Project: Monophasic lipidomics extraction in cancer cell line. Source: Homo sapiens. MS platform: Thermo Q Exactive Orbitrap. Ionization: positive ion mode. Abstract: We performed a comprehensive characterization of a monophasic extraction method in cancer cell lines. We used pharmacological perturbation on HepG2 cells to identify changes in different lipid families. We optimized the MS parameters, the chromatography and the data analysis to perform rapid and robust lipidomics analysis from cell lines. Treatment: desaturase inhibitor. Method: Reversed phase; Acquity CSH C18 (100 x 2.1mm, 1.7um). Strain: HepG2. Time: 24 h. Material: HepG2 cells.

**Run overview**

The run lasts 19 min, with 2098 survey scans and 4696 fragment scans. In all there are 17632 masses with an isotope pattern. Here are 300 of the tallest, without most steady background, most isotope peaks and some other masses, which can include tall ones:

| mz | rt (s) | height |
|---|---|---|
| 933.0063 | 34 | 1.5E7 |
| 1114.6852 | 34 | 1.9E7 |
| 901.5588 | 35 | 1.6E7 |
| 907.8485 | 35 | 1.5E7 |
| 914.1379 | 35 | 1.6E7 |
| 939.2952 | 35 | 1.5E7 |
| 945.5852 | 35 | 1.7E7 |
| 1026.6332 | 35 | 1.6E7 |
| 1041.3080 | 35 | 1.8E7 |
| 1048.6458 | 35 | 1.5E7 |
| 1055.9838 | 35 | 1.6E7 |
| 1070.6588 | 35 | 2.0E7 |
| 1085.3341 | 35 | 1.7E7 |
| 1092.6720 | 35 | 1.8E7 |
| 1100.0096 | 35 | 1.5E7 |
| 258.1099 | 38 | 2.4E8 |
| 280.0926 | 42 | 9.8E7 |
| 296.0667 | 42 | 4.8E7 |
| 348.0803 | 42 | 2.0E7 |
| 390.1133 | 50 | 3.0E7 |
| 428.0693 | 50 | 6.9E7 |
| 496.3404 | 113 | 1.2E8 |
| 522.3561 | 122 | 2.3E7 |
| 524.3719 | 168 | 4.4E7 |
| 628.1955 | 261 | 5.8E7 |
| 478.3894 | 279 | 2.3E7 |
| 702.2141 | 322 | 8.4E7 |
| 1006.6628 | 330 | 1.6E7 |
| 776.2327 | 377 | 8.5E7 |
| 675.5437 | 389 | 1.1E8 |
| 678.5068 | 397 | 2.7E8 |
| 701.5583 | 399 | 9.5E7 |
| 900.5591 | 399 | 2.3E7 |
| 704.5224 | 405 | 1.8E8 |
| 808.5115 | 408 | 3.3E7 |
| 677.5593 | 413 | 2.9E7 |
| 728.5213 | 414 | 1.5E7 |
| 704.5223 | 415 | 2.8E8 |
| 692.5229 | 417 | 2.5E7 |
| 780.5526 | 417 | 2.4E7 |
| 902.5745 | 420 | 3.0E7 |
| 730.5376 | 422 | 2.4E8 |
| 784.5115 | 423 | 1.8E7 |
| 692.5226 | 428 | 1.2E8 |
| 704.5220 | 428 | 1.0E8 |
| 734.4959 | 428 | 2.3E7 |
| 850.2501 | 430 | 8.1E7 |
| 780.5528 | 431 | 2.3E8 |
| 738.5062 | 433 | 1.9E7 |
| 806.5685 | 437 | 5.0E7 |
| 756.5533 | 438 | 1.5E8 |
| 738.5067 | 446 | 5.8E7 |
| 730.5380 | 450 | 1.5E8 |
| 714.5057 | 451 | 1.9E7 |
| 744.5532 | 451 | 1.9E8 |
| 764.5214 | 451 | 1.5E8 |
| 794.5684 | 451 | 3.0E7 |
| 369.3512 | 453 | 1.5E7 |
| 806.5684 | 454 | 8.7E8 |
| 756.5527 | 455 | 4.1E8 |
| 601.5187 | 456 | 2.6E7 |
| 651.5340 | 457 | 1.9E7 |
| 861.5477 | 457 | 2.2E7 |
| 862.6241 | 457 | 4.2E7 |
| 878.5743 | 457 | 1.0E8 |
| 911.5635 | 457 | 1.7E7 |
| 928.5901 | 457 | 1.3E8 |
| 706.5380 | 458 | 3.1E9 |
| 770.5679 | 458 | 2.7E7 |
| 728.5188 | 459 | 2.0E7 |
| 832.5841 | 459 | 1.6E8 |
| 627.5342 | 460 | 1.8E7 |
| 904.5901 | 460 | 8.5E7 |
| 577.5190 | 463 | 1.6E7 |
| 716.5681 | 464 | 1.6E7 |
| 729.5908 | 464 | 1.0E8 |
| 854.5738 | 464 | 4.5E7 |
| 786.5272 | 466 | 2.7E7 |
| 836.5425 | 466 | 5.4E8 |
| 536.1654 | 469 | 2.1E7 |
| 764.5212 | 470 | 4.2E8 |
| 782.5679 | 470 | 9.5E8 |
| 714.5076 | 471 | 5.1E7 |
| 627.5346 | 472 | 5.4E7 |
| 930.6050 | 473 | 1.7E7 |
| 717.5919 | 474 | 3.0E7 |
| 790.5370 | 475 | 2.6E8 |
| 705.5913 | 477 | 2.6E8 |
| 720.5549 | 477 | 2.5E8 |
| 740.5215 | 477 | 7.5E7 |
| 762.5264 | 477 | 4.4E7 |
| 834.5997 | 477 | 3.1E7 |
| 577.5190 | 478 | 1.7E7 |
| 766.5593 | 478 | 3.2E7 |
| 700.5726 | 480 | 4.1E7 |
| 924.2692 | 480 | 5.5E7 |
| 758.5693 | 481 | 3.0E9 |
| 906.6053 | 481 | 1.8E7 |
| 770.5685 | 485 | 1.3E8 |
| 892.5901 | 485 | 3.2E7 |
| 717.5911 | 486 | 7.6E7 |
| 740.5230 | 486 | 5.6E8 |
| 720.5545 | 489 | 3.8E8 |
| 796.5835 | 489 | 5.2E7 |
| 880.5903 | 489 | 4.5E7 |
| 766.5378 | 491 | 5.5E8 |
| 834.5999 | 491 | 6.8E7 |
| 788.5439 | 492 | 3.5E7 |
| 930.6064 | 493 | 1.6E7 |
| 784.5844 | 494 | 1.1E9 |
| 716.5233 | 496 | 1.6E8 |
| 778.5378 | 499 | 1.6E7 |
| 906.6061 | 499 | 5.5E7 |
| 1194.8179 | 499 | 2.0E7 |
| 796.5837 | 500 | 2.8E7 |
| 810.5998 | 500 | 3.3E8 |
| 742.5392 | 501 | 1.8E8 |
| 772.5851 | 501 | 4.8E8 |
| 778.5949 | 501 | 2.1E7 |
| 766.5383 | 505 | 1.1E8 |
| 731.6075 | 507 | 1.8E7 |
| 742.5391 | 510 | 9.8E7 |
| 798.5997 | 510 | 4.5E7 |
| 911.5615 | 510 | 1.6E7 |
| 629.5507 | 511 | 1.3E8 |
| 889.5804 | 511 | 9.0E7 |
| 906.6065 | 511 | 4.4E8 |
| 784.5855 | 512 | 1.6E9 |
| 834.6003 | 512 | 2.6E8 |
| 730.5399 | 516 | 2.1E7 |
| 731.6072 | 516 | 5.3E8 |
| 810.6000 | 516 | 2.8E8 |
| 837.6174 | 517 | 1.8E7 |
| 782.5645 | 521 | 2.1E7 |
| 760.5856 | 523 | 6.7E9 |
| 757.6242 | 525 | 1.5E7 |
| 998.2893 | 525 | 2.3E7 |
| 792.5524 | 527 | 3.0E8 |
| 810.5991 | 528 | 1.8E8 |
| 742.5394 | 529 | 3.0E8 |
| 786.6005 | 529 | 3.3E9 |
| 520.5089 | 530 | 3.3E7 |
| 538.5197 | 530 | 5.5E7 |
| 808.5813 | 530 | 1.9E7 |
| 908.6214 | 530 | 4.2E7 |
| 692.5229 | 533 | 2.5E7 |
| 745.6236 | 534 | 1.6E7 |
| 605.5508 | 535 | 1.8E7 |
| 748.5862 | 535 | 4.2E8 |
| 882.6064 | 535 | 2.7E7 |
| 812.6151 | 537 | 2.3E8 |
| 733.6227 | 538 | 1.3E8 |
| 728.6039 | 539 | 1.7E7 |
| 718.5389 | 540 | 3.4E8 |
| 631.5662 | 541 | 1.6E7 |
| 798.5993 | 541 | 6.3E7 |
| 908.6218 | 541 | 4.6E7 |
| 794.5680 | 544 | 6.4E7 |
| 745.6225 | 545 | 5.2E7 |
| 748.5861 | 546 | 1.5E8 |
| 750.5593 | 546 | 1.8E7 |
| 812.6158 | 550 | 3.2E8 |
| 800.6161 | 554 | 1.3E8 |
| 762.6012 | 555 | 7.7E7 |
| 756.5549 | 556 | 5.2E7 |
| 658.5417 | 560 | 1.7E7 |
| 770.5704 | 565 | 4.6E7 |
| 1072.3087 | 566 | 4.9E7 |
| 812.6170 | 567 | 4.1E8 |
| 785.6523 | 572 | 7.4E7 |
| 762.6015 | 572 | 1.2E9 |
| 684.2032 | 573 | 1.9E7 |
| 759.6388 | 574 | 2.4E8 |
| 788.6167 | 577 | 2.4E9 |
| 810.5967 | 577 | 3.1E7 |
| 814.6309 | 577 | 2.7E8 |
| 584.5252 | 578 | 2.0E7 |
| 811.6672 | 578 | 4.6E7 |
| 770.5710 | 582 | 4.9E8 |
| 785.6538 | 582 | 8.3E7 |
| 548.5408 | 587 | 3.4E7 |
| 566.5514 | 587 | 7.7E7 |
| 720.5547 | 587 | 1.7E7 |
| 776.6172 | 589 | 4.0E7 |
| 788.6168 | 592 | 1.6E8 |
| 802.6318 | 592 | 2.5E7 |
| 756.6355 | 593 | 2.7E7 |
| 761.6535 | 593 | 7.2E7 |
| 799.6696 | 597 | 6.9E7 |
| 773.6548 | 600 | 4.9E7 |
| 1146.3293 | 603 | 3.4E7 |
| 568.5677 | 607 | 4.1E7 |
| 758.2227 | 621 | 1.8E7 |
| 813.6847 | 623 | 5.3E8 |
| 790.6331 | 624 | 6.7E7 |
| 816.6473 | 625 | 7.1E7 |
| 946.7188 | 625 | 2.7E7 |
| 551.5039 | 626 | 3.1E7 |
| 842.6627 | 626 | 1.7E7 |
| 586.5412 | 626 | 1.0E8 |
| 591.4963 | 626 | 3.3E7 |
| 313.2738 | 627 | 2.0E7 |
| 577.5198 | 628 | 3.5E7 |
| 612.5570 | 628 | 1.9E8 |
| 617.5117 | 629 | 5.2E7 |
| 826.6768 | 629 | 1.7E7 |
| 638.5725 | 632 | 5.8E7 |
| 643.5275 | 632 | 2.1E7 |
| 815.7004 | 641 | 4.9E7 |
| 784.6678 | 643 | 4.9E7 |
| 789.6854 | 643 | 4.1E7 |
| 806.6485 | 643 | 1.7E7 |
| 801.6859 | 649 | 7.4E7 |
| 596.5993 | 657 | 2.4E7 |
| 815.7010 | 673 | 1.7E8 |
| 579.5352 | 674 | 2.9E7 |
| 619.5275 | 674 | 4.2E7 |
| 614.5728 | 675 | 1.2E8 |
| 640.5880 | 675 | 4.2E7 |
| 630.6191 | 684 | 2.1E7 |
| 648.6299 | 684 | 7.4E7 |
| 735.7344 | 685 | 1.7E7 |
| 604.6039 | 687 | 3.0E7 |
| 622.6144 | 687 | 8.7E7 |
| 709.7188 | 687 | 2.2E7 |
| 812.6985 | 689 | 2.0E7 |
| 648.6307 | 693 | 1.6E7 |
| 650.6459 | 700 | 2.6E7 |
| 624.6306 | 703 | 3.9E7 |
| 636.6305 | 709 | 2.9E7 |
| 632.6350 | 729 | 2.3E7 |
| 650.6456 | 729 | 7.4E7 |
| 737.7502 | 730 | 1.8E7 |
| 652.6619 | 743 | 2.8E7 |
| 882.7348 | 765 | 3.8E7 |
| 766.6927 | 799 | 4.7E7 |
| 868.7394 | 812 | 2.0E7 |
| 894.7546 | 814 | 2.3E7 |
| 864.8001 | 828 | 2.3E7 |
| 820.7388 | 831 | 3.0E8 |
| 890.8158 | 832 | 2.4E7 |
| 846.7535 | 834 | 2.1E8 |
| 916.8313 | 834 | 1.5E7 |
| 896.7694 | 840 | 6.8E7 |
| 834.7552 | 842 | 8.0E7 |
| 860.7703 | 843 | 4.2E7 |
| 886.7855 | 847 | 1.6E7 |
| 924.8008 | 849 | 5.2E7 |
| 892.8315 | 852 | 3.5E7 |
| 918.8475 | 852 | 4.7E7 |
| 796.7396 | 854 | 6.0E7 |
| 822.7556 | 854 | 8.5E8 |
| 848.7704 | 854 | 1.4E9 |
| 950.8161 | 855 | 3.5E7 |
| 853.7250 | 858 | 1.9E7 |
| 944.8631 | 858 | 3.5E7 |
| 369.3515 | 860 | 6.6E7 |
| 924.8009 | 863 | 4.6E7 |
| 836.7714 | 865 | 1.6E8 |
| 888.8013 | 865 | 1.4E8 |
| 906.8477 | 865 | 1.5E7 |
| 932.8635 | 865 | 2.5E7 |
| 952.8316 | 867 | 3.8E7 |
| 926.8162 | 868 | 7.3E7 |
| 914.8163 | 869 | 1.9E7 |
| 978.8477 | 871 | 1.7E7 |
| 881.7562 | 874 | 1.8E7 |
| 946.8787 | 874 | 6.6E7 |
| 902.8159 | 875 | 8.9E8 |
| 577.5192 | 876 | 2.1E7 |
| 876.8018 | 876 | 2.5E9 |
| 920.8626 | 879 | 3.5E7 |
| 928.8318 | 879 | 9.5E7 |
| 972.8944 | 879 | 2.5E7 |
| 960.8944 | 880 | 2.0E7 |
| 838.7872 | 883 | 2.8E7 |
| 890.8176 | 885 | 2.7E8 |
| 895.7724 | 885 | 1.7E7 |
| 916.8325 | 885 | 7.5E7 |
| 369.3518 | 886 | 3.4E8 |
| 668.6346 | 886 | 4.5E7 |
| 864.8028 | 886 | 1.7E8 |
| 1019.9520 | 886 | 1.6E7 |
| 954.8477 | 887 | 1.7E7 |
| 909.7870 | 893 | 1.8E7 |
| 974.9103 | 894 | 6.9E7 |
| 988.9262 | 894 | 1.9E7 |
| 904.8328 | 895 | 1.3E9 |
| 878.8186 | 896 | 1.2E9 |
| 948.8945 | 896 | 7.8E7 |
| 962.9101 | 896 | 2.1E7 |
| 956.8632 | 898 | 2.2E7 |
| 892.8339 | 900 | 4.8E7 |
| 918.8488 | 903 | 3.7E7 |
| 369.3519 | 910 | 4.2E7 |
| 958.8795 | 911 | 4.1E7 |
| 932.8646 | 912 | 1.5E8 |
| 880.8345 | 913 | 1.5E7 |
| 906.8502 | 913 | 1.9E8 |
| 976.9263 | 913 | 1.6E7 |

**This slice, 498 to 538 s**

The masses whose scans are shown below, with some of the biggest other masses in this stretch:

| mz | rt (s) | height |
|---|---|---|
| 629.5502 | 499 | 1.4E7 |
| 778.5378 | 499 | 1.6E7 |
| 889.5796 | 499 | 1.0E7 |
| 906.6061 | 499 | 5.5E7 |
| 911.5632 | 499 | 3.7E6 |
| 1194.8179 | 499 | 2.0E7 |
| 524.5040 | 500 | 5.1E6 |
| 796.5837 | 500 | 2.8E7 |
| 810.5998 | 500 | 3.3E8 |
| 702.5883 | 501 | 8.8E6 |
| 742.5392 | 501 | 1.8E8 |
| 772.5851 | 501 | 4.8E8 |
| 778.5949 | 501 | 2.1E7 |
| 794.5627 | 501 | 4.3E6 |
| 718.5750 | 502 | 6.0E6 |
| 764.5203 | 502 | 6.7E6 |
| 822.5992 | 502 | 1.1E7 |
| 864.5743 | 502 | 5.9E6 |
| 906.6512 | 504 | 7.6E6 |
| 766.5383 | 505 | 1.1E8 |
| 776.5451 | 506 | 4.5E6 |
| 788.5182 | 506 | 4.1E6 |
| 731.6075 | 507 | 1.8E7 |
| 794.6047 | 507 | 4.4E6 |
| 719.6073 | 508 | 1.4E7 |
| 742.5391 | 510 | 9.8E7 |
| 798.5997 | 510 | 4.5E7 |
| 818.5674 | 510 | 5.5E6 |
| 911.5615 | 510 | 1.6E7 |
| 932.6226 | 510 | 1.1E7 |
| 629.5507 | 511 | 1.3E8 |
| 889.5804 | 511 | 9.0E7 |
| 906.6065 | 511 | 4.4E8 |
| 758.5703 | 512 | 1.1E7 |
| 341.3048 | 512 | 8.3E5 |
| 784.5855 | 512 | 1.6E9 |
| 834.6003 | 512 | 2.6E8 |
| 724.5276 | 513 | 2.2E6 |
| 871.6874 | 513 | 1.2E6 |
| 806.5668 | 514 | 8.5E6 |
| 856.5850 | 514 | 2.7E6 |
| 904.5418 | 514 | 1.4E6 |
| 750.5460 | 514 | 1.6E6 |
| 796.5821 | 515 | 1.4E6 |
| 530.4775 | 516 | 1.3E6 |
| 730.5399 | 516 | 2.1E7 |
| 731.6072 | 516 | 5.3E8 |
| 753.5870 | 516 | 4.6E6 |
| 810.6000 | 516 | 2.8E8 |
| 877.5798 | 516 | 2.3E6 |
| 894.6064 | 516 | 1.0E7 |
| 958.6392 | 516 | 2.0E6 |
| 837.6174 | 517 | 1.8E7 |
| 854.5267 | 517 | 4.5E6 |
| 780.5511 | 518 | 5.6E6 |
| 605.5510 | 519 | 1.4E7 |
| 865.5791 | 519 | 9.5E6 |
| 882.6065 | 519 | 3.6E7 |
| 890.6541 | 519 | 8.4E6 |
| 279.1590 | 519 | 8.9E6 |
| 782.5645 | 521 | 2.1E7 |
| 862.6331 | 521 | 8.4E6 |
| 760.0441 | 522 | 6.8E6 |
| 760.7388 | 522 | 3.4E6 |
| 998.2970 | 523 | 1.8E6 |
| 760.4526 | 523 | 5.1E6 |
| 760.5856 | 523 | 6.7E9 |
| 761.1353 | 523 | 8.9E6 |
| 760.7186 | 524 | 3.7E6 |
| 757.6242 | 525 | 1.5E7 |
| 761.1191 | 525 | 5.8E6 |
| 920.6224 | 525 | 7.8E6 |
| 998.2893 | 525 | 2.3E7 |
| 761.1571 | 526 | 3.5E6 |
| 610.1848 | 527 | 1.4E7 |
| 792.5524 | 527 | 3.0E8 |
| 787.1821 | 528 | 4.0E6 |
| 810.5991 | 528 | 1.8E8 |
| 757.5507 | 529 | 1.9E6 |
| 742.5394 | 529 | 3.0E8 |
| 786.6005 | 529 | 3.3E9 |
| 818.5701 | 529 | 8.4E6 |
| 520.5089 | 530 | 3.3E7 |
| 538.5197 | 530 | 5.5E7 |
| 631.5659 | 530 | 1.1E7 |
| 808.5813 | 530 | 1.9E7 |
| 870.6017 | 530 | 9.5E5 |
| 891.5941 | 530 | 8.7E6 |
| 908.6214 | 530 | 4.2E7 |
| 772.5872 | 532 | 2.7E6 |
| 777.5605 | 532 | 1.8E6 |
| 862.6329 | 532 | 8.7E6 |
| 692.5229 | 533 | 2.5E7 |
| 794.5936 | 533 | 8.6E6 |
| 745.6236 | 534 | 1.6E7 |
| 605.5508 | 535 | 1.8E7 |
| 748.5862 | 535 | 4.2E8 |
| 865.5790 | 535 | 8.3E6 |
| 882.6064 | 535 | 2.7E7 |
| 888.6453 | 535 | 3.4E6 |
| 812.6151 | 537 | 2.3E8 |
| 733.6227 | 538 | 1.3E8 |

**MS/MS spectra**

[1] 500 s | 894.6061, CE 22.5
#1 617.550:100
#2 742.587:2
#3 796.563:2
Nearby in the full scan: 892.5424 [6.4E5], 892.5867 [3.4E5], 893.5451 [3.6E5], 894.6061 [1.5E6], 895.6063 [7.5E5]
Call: PI 37:2, C46H85O13P, [M+NH4]+; phosphatidylinositol by its class-specific fragments.
Assigned peaks:
  m/z 617.550 C40H73O4+

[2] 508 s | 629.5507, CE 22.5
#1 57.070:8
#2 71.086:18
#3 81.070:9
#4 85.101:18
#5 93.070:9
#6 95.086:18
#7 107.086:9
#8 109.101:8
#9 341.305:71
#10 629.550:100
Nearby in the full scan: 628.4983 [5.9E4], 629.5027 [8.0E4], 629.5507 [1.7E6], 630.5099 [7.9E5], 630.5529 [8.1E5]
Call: Ion formula probably C41H73O4+.
Assigned peaks:
  m/z 57.070 C4H9+
  m/z 71.086 C5H11+
  m/z 81.070 C6H9+
  m/z 85.101 C6H13+
  m/z 93.070 C7H9+
  m/z 95.086 C7H11+
  m/z 107.086 C8H11+
  m/z 109.101 C8H13+
  m/z 341.305 C21H41O3+
  m/z 629.550 C41H73O4+ precursor

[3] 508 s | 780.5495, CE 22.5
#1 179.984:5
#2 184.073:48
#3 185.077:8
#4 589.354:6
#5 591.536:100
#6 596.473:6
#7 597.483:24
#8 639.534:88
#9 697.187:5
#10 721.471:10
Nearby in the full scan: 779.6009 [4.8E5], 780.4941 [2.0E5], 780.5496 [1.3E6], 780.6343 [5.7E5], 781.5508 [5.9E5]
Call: Ion formula probably C44H79NO8P+. Likely class: Glycerophospholipids. This scan alone may not settle the call.
Assigned peaks:
  m/z 184.073 C5H15NO4P+
  m/z 591.536 C38H71O4+
  m/z 639.534 C42H71O4+

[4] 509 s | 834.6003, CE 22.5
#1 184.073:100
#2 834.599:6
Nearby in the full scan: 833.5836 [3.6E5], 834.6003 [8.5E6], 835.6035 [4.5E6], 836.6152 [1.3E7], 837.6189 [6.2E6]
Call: Ion C48H85NO8P+, likely [M+H]+ of C48H84NO8P; structure open. Likely class: Glycerophospholipids.
Assigned peaks:
  m/z 184.073 C5H15NO4P+
  m/z 834.599 C48H85NO8P+ precursor

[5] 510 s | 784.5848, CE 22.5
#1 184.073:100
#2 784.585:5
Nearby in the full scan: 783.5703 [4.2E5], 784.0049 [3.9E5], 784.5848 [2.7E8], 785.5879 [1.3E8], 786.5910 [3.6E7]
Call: Likely the lipid PC 36:3 (C44H82NO8P, [M+H]+).
Assigned peaks:
  m/z 184.073 C5H15NO4P+
  m/z 784.585 C44H83NO8P+ precursor

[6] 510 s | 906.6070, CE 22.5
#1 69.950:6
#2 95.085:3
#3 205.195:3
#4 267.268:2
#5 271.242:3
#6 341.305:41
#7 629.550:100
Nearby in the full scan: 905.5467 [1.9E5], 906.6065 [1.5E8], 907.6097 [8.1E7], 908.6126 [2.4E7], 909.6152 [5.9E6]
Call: Lipid: PI 38:3 (C47H85O13P, [M+NH4]+).
Assigned peaks:
  m/z 341.305 C21H41O3+
  m/z 629.550 C41H73O4+

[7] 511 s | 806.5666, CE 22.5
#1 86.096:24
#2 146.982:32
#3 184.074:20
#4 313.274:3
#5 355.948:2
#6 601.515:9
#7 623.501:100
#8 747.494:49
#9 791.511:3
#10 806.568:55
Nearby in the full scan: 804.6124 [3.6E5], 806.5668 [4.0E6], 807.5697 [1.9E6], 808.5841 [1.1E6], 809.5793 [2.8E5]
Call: Appears at about the same time as scan 5, and the two masses fit one molecule, C44H82NO8P, as [M+H]+ there and [M+Na]+ here. Likely the lipid PC 36:3 (C44H82NO8P, [M+Na]+).
Assigned peaks:
  m/z 86.096 C5H12N+
  m/z 146.982 C2H5NaO4P+
  m/z 601.515 C37H70NaO4+
  m/z 747.494 C41H73NaO8P+
  m/z 806.568 C44H82NNaO8P+ precursor

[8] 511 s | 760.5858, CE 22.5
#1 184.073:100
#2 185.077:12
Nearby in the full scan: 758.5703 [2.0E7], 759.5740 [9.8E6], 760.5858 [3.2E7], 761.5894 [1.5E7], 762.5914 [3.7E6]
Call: Ion C42H83NO8P+, likely [M+H]+ of C42H82NO8P; structure open. Likely class: Glycerophospholipids.
Assigned peaks:
  m/z 184.073 C5H15NO4P+

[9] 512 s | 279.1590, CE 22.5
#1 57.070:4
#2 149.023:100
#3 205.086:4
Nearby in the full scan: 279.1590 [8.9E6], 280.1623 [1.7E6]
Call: Ion C16H23O4+, likely [M+H]+ of C16H22O4; structure open. Likely class: Benzene and substituted derivatives.
Structure candidates for C16H22O4 [M+H]+, most likely first:
  Dibutyl phthalate, CCCCOC(=O)c1ccccc1C(=O)OCCCC: 40%
  Diisobutyl phthalate, CC(C)COC(=O)c1ccccc1C(=O)OCC(C)C: 9%
  Butyl isobutyl phthalate, CCCCOC(=O)c1ccccc1C(=O)OCC(C)C: 7%
  Octyl hydrogen phthalate, CCCCCCCCOC(=O)c1ccccc1C(=O)O: 6%
  something else: 38%
Assigned peaks:
  m/z 149.023 C8H5O3+

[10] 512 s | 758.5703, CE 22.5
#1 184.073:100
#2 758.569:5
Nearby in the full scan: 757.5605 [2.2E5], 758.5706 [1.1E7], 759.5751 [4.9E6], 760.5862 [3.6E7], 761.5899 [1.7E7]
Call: Ion C42H81NO8P+, likely [M+H]+ of C42H80NO8P; structure open. Likely class: Glycerophospholipids.
Assigned peaks:
  m/z 184.073 C5H15NO4P+
  m/z 758.569 C42H81NO8P+ precursor

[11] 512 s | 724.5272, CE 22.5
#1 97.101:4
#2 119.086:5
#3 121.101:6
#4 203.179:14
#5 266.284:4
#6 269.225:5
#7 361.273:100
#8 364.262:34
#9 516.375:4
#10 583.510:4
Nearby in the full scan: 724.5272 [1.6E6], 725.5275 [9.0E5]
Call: Ion formula C41H75NO7P+; adduct and structure open. Likely class: Glycerophospholipids.
Assigned peaks:
  m/z 97.101 C7H13+
  m/z 119.086 C9H11+
  m/z 121.101 C9H13+
  m/z 203.179 C15H23+
  m/z 269.225 C20H29+
  m/z 361.273 C23H37O3+
  m/z 583.510 C39H67O3+

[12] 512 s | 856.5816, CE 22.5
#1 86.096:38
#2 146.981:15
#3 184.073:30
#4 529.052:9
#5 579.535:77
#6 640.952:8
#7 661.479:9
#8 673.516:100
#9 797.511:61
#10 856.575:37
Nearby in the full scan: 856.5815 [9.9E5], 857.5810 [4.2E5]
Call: Elutes with scan 4, and together they fit one molecule, C48H84NO8P, as [M+H]+ there and [M+Na]+ here. Likely the lipid PC 40:6 (C48H84NO8P, [M+Na]+). This ion alone may not settle the call.
Assigned peaks:
  m/z 86.096 C5H12N+
  m/z 146.981 C2H5NaO4P+
  m/z 797.511 C45H75NaO8P+
  m/z 856.575 C48H84NNaO8P+ precursor

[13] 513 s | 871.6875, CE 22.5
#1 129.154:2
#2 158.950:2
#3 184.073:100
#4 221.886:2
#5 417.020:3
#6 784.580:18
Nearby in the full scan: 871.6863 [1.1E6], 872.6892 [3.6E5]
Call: Ion formula probably C49H96N2O8P+.
Assigned peaks:
  m/z 184.073 C5H15NO4P+
  m/z 784.580 C44H83NO8P+

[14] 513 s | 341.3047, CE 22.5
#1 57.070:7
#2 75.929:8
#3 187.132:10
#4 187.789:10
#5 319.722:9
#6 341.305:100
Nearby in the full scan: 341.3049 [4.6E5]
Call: Ion formula probably C21H41O3+. May be an in-source fragment.

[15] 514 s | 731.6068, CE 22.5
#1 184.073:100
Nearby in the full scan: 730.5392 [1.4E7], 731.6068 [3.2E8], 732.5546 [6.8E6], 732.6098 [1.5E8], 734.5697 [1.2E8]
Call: Ion formula C41H84N2O6P+; adduct and structure open. Likely class: Sphingolipids.
Assigned peaks:
  m/z 184.073 C5H15NO4P+

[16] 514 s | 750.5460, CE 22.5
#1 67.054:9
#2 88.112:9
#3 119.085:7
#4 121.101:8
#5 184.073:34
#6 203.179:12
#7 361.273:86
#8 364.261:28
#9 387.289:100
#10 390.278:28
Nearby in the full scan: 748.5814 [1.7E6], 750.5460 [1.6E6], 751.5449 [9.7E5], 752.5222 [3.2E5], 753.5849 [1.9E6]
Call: Ion formula C43H77NO7P+; adduct and structure open. Likely class: Glycerophospholipids.
Assigned peaks:
  m/z 67.054 C5H7+
  m/z 88.112 C5H14N+
  m/z 119.085 C9H11+
  m/z 121.101 C9H13+
  m/z 184.073 C5H15NO4P+
  m/z 203.179 C15H23+
  m/z 361.273 C23H37O3+
  m/z 364.261 C18H39NO4P+
  m/z 387.289 C25H39O3+

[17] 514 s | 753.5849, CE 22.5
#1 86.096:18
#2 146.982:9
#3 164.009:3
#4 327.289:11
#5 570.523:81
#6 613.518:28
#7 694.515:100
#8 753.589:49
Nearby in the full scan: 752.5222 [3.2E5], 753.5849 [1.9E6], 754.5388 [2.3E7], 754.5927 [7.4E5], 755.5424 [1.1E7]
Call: [M+Na]+ of SM 36:1;O2, C41H83N2O6P.
Assigned peaks:
  m/z 86.096 C5H12N+
  m/z 146.982 C2H5NaO4P+
  m/z 694.515 C38H74NNaO6P+
  m/z 753.589 C41H83N2NaO6P+ precursor

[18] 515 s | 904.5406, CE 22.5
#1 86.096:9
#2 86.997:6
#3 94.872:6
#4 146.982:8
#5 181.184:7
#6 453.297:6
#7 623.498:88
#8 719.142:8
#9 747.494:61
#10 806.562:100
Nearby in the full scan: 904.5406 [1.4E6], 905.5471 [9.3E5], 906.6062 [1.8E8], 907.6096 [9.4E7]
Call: Neutral losses: H3PO4 to 806.562. Small ions: 86.096 C5H12N+.

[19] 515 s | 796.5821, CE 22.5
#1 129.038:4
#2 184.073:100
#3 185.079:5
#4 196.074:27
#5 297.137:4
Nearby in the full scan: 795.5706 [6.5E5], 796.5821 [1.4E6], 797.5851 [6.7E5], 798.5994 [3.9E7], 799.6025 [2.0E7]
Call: Ion formula C45H83NO8P+; adduct and structure open. Likely class: Glycerophospholipids. This scan alone may not settle the call.
Assigned peaks:
  m/z 184.073 C5H15NO4P+
  m/z 196.074 C6H15NO4P+

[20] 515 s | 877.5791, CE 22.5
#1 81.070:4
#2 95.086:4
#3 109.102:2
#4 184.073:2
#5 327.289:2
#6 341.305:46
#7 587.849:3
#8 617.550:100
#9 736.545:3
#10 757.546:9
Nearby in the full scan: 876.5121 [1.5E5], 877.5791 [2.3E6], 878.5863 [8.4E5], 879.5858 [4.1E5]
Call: This mass peaks at the same time as that of scan 1, and together they fit one molecule, C46H85O13P, as [M+NH4]+ there and [M+H]+ here. That would make the ion C46H86O13P+.
Assigned peaks:
  m/z 95.086 C7H11+
  m/z 341.305 C21H41O3+
  m/z 617.550 C40H73O4+

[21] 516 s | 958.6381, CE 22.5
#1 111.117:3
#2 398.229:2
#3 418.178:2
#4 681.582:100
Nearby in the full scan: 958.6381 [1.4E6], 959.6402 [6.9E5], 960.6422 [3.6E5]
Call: PI 42:5, C51H89O13P, [M+NH4]+; phosphatidylinositol by its class-specific fragments.

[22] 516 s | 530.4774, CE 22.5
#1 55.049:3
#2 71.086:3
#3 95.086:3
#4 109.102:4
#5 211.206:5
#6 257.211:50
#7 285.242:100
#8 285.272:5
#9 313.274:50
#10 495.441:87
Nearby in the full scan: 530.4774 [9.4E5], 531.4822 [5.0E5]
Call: Fragments are those of a diacylglycerol. Mass fits DG 28:0, C31H60O5, as [M+NH4]+.
Assigned peaks:
  m/z 211.206 C14H27O+
  m/z 257.211 C15H29O3+
  m/z 285.242 C17H33O3+
  m/z 313.274 C19H37O3+
  m/z 495.441 C31H59O4+

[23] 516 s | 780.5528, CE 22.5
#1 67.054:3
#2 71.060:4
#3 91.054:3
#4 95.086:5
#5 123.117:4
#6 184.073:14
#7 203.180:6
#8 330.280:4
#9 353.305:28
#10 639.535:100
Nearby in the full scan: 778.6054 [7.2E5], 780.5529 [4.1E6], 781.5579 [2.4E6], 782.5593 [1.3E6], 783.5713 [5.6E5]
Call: Ion formula C44H79NO8P+; adduct and structure open. Likely class: Glycerophospholipids.
Assigned peaks:
  m/z 95.086 C7H11+
  m/z 184.073 C5H15NO4P+
  m/z 203.180 C15H23+
  m/z 353.305 C22H41O3+
  m/z 639.535 C42H71O4+

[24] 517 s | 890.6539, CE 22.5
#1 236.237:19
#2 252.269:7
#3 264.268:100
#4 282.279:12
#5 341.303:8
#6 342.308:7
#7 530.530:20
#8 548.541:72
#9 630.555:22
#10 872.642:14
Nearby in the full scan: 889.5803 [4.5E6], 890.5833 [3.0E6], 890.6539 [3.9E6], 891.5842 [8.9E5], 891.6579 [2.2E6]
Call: Ion C48H92NO13+, likely [M+H]+ of C48H91NO13; structure open. Likely class: Sphingolipids.
Assigned peaks:
  m/z 236.237 C16H30N+
  m/z 252.269 C17H34N+
  m/z 264.268 C18H34N+
  m/z 282.279 C18H36NO+
  m/z 341.303 C21H41O3+
  m/z 530.530 C36H68NO+
  m/z 548.541 C36H70NO2+
  m/z 630.555 C41H74O4+•
  m/z 872.642 C48H90NO12+

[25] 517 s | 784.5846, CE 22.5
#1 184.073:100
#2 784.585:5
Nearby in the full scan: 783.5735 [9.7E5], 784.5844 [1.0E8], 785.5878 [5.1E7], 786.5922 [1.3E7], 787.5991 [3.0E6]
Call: Likely the lipid PC 36:3 (C44H82NO8P, [M+H]+).
Assigned peaks:
  m/z 184.073 C5H15NO4P+
  m/z 784.585 C44H83NO8P+ precursor

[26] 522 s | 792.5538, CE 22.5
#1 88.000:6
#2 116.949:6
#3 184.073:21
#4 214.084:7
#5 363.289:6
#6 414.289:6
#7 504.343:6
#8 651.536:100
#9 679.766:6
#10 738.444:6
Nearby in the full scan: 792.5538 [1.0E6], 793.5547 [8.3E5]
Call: Ion formula C45H79NO8P+; adduct and structure open. Likely class: Glycerophospholipids.
Assigned peaks:
  m/z 184.073 C5H15NO4P+
  m/z 214.084 C6H17NO5P+
  m/z 363.289 C23H39O3+
  m/z 504.343 C26H51NO6P+
  m/z 651.536 C43H71O4+

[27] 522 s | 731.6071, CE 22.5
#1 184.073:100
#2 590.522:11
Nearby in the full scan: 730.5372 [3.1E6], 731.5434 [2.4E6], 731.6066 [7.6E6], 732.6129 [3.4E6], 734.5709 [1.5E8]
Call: Comes out with scan 17, and the two masses fit one molecule, C41H83N2O6P, as [M+Na]+ there and [M+H]+ here. The ion is then C41H84N2O6P+.
Assigned peaks:
  m/z 184.073 C5H15NO4P+

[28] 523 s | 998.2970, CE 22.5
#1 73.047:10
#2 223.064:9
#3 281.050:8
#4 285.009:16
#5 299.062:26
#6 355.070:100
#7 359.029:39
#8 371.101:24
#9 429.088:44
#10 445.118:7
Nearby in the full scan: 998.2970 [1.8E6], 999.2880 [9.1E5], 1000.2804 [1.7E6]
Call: Reads as siloxane background ion.

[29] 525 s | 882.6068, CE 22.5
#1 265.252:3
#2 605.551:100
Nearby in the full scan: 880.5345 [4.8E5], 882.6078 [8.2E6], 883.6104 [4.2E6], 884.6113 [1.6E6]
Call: [M+NH4]+ of PI 36:1, C45H85O13P (rule-based lipid annotation).
Assigned peaks:
  m/z 605.551 C39H73O4+

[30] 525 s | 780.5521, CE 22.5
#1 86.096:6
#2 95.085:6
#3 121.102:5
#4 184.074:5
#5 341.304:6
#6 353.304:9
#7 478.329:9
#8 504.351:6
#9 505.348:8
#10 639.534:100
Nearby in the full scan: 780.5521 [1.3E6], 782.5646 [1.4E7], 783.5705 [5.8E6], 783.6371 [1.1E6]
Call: Ion formula C44H79NO8P+; adduct and structure open. Likely class: Glycerophospholipids.
Assigned peaks:
  m/z 86.096 C5H12N+
  m/z 95.085 C7H11+
  m/z 121.102 C9H13+
  m/z 184.074 C5H15NO4P+
  m/z 341.304 C21H41O3+
  m/z 353.304 C22H41O3+
  m/z 478.329 C24H49NO6P+
  m/z 639.534 C42H71O4+

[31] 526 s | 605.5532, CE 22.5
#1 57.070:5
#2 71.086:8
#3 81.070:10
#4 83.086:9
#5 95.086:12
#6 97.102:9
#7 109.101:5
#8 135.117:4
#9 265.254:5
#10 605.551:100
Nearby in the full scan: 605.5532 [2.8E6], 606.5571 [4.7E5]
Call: Elutes with scan 29, whose fragments include this mass, so it may be a piece broken off in the ion source. Without that clue: Ion formula C39H73O4+; adduct and structure open. Likely class: Glycerolipids.
Assigned peaks:
  m/z 57.070 C4H9+
  m/z 71.086 C5H11+
  m/z 81.070 C6H9+
  m/z 83.086 C6H11+
  m/z 95.086 C7H11+
  m/z 97.102 C7H13+
  m/z 109.101 C8H13+
  m/z 135.117 C10H15+
  m/z 265.254 C18H33O+
  m/z 605.551 C39H73O4+ precursor

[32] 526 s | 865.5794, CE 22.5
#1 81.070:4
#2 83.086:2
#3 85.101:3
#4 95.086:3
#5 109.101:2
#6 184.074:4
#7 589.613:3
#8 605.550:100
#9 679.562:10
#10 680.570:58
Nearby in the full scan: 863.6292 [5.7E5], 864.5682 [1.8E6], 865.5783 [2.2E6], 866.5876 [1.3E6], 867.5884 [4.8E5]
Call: Elutes with scan 29, and the two masses fit one molecule, C45H85O13P, as [M+NH4]+ there and [M+H]+ here. The ion is then C45H86O13P+.
Assigned peaks:
  m/z 605.550 C39H73O4+
  m/z 679.562 C38H80O7P+

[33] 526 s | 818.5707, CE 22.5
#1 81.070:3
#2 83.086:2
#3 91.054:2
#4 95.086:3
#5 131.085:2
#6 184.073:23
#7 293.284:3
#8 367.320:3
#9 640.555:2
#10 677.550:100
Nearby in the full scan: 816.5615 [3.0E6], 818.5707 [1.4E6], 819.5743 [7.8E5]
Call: Ion formula C47H81NO8P+; adduct and structure open. Likely class: Glycerophospholipids.
Assigned peaks:
  m/z 184.073 C5H15NO4P+
  m/z 677.550 C45H73O4+

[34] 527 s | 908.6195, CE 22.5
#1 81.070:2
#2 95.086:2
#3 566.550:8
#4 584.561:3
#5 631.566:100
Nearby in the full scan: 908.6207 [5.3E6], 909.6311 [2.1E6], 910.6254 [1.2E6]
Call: Lipid: PI 38:2 (C47H87O13P, [M+NH4]+).
Assigned peaks:
  m/z 566.550 C36H72NO3+
  m/z 631.566 C41H75O4+

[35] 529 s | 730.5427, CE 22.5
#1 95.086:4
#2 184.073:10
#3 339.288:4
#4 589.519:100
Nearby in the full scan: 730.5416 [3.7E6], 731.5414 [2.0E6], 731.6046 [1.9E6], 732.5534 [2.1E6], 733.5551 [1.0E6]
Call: Ion formula C40H77NO8P+; adduct and structure open. Likely class: Glycerophospholipids.
Assigned peaks:
  m/z 184.073 C5H15NO4P+
  m/z 589.519 C38H69O4+

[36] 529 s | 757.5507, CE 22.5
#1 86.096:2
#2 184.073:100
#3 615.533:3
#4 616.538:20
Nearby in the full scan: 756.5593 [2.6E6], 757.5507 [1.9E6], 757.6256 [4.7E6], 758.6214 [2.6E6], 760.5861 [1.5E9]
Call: Ion formula probably C41H78N2O8P+. This ion alone may not settle the call. The spectrum may be mixed.
Assigned peaks:
  m/z 184.073 C5H15NO4P+

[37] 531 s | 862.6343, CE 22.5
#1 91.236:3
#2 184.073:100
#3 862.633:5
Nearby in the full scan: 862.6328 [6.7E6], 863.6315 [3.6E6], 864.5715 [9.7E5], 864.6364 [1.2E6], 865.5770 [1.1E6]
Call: Ion C50H89NO8P+, likely [M+H]+ of C50H88NO8P; structure open. This scan alone may not settle the call.
Assigned peaks:
  m/z 184.073 C5H15NO4P+
  m/z 862.633 C50H89NO8P+ precursor

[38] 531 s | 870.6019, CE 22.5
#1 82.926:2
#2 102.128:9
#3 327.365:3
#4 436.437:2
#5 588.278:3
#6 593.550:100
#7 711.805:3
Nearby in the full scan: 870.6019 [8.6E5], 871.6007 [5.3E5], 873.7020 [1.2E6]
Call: Ion formula probably C49H86NNaO8P+.
Assigned peaks:
  m/z 102.128 C6H16N+

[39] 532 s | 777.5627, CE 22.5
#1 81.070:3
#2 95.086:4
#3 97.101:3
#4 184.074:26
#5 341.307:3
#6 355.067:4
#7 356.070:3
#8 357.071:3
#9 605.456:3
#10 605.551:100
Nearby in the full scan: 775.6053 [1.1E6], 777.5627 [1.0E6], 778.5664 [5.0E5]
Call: Ion formula probably C42H82O10P+. This ion alone may not settle the call.
Assigned peaks:
  m/z 95.086 C7H11+
  m/z 605.551 C39H73O4+

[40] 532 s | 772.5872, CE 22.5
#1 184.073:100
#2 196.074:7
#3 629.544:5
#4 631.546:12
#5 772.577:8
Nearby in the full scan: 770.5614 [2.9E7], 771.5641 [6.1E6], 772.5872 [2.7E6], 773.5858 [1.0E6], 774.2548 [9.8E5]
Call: Ion formula C43H83NO8P+; adduct and structure open. Likely class: Glycerophospholipids.
Assigned peaks:
  m/z 184.073 C5H15NO4P+
  m/z 196.074 C6H15NO4P+
  m/z 772.577 C43H83NO8P+ precursor

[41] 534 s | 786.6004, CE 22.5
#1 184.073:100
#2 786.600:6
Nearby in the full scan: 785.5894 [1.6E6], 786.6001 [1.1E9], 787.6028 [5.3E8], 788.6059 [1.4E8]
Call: Ion formula C44H85NO8P+; adduct and structure open. Likely class: Glycerophospholipids.
Assigned peaks:
  m/z 184.073 C5H15NO4P+
  m/z 786.600 C44H85NO8P+ precursor

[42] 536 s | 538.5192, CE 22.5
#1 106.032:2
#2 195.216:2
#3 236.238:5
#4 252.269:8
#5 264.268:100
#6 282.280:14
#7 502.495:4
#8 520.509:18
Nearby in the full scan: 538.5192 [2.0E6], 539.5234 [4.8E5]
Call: Level 3: Cer 18:1;O2/16:0 | C34H67NO3 | [M+H]+.
Assigned peaks:
  m/z 236.238 C16H30N+
  m/z 252.269 C17H34N+
  m/z 264.268 C18H34N+
  m/z 282.280 C18H36NO+
  m/z 520.509 C34H66NO2+

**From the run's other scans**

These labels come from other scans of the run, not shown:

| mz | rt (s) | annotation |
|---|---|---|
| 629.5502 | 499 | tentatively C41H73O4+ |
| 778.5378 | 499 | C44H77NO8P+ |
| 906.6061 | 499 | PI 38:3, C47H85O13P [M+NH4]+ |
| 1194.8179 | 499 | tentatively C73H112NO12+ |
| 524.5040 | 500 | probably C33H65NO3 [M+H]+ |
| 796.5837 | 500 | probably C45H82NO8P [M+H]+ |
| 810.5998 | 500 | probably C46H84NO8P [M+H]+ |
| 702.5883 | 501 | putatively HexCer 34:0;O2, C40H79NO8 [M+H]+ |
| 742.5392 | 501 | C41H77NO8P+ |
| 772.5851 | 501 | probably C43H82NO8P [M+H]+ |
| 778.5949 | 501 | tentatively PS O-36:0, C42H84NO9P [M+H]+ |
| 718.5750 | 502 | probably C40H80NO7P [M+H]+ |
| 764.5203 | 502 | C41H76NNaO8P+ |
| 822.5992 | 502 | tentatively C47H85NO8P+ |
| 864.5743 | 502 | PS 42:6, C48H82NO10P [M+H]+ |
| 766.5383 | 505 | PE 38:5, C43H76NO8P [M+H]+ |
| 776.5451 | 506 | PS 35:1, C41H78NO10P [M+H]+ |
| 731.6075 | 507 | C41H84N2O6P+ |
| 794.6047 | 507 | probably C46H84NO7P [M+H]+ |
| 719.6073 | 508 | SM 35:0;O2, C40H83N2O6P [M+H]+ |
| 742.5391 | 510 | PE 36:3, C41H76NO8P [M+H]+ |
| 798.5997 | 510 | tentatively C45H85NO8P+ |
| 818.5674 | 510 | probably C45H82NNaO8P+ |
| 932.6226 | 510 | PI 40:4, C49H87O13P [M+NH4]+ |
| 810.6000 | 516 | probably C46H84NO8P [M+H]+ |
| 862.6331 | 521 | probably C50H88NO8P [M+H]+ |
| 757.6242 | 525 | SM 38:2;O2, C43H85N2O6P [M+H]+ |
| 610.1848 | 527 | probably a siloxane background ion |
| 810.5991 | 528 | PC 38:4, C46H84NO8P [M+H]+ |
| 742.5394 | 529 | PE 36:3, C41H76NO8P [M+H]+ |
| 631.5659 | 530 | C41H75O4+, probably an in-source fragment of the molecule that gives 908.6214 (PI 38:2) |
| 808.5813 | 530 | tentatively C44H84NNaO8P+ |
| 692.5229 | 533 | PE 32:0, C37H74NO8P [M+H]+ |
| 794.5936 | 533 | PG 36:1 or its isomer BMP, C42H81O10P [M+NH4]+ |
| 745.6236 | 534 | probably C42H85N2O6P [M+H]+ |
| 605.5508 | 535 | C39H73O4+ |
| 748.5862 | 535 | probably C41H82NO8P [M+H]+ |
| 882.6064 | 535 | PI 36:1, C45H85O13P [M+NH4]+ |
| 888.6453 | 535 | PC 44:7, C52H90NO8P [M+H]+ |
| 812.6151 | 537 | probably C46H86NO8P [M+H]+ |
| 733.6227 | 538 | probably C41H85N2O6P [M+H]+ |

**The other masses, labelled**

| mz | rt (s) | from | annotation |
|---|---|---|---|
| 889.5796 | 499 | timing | probably [M+H]+ of the molecule that gives 906.6061 (PI 38:3) |
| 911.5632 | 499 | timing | probably [M+Na]+ of the molecule that gives 906.6061 (PI 38:3) |
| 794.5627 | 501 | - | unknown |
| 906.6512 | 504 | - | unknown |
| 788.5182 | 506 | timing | probably [M+Na]+ of the molecule that gives 766.5383 (PE 38:5) |
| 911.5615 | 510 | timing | probably [M+Na]+ of the molecule that gives 906.6065 (PI 38:3) |
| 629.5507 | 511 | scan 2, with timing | C41H73O4+, probably an in-source fragment of the molecule that gives 906.6065 (PI 38:3) |
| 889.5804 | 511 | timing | probably [M+H]+ of the molecule that gives 906.6065 (PI 38:3) |
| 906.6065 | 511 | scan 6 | PI 38:3, C47H85O13P [M+NH4]+ |
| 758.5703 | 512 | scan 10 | probably C42H80NO8P [M+H]+ |
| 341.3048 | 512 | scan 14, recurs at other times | tentatively C21H41O3+ (perhaps background, or a peak's tail) |
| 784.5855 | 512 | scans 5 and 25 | likely PC 36:3, C44H82NO8P [M+H]+ |
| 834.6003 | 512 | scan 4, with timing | probably [M+H]+ of the molecule that gives 856.5850 (likely PC 40:6) |
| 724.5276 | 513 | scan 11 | C41H75NO7P+ |
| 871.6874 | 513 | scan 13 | tentatively C49H96N2O8P+ |
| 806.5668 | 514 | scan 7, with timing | probably [M+Na]+ of the molecule that gives 784.5855 (likely PC 36:3) |
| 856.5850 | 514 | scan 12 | likely PC 40:6, C48H84NO8P [M+Na]+ |
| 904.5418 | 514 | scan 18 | unknown |
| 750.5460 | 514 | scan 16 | C43H77NO7P+ |
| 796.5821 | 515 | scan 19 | probably C45H83NO8P+ |
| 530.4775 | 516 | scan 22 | DG 28:0, C31H60O5 [M+NH4]+ |
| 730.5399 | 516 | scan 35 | C40H77NO8P+ |
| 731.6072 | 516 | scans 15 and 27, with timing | probably [M+H]+ of the molecule that gives 753.5870 (SM 36:1;O2) |
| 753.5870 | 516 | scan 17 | SM 36:1;O2, C41H83N2O6P [M+Na]+ |
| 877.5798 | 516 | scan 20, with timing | probably [M+H]+ of the molecule that gives 894.6064 (PI 37:2) |
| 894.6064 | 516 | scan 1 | PI 37:2, C46H85O13P [M+NH4]+ |
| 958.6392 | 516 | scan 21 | PI 42:5, C51H89O13P [M+NH4]+ |
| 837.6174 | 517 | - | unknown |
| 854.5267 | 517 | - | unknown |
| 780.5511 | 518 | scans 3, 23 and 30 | tentatively C44H79NO8P+ |
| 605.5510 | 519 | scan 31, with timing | C39H73O4+, probably an in-source fragment of the molecule that gives 882.6065 (PI 36:1) |
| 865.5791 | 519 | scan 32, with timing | probably [M+H]+ of the molecule that gives 882.6065 (PI 36:1) |
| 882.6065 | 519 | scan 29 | PI 36:1, C45H85O13P [M+NH4]+ |
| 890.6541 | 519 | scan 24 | probably C48H91NO13 [M+H]+ |
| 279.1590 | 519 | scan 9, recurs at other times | probably C16H22O4 [M+H]+ (perhaps background, or a peak's tail) |
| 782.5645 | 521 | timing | probably [M+Na]+ of the molecule that gives 760.5856 (C42H82NO8P) |
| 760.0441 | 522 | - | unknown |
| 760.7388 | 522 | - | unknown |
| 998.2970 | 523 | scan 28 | probably a siloxane background ion |
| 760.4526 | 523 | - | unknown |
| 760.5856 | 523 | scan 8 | probably C42H82NO8P [M+H]+ |
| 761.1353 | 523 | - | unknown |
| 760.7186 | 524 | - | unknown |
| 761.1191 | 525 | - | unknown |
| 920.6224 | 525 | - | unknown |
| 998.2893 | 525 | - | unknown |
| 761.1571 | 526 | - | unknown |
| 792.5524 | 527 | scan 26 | C45H79NO8P+ |
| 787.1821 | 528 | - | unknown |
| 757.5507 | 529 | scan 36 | tentatively C41H78N2O8P+ (the spectrum may be mixed) |
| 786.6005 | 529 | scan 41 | C44H85NO8P+ |
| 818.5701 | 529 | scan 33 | C47H81NO8P+ |
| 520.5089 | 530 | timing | probably [M+H-H2O]+ of the molecule that gives 538.5197 (Cer 18:1;O2/16:0) |
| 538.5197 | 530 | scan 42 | Cer 18:1;O2/16:0, C34H67NO3 [M+H]+ |
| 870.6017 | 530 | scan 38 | tentatively C49H86NNaO8P+ |
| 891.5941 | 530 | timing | probably [M+H]+ of the molecule that gives 908.6214 (PI 38:2) |
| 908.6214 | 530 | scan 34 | PI 38:2, C47H87O13P [M+NH4]+ |
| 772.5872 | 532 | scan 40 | C43H83NO8P+ |
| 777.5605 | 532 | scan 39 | tentatively C42H82O10P+ |
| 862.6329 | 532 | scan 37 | probably C50H88NO8P [M+H]+ |
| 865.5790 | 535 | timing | probably [M+H]+ of the molecule that gives 882.6064 (PI 36:1) |

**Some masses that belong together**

- At 499 s, 3 masses probably come from one molecule, PI 38:3 (C47H85O13P): 906.6061 [M+NH4]+, 889.5796 [M+H]+ and 911.5632 [M+Na]+.
- At 505 s, 2 masses probably come from one molecule, PE 38:5 (C43H76NO8P): 766.5383 [M+H]+ and 788.5182 [M+Na]+.
- At 511 s, 4 masses probably come from one molecule, PI 38:3 (C47H85O13P): 906.6065 [M+NH4]+, 889.5804 [M+H]+, 911.5615 [M+Na]+ and 629.5507 fragment.
- At 512 s, 2 masses probably come from one molecule, likely PC 36:3 (C44H82NO8P): 784.5855 [M+H]+ and 806.5668 [M+Na]+.
- At 514 s, 2 masses probably come from one molecule, likely PC 40:6 (C48H84NO8P): 856.5850 [M+Na]+ and 834.6003 [M+H]+.
- At 516 s, 2 masses probably come from one molecule, PI 37:2 (C46H85O13P): 894.6064 [M+NH4]+ and 877.5798 [M+H]+.
- At 516 s, 2 masses probably come from one molecule, SM 36:1;O2 (C41H83N2O6P): 753.5870 [M+Na]+ and 731.6072 [M+H]+.
- At 519 s, 3 masses probably come from one molecule, PI 36:1 (C45H85O13P): 882.6065 [M+NH4]+, 865.5791 [M+H]+ and 605.5510 fragment.
- At 523 s, 2 masses probably come from one molecule, C42H82NO8P: 760.5856 [M+H]+ and 782.5645 [M+Na]+.
- At 530 s, 2 masses probably come from one molecule, Cer 18:1;O2/16:0 (C34H67NO3): 538.5197 [M+H]+ and 520.5089 [M+H-H2O]+.
- At 530 s, 3 masses probably come from one molecule, PI 38:2 (C47H87O13P): 908.6214 [M+NH4]+, 891.5941 [M+H]+ and 631.5659 fragment.
- At 535 s, 2 masses probably come from one molecule, PI 36:1 (C45H85O13P): 882.6064 [M+NH4]+ and 865.5790 [M+H]+.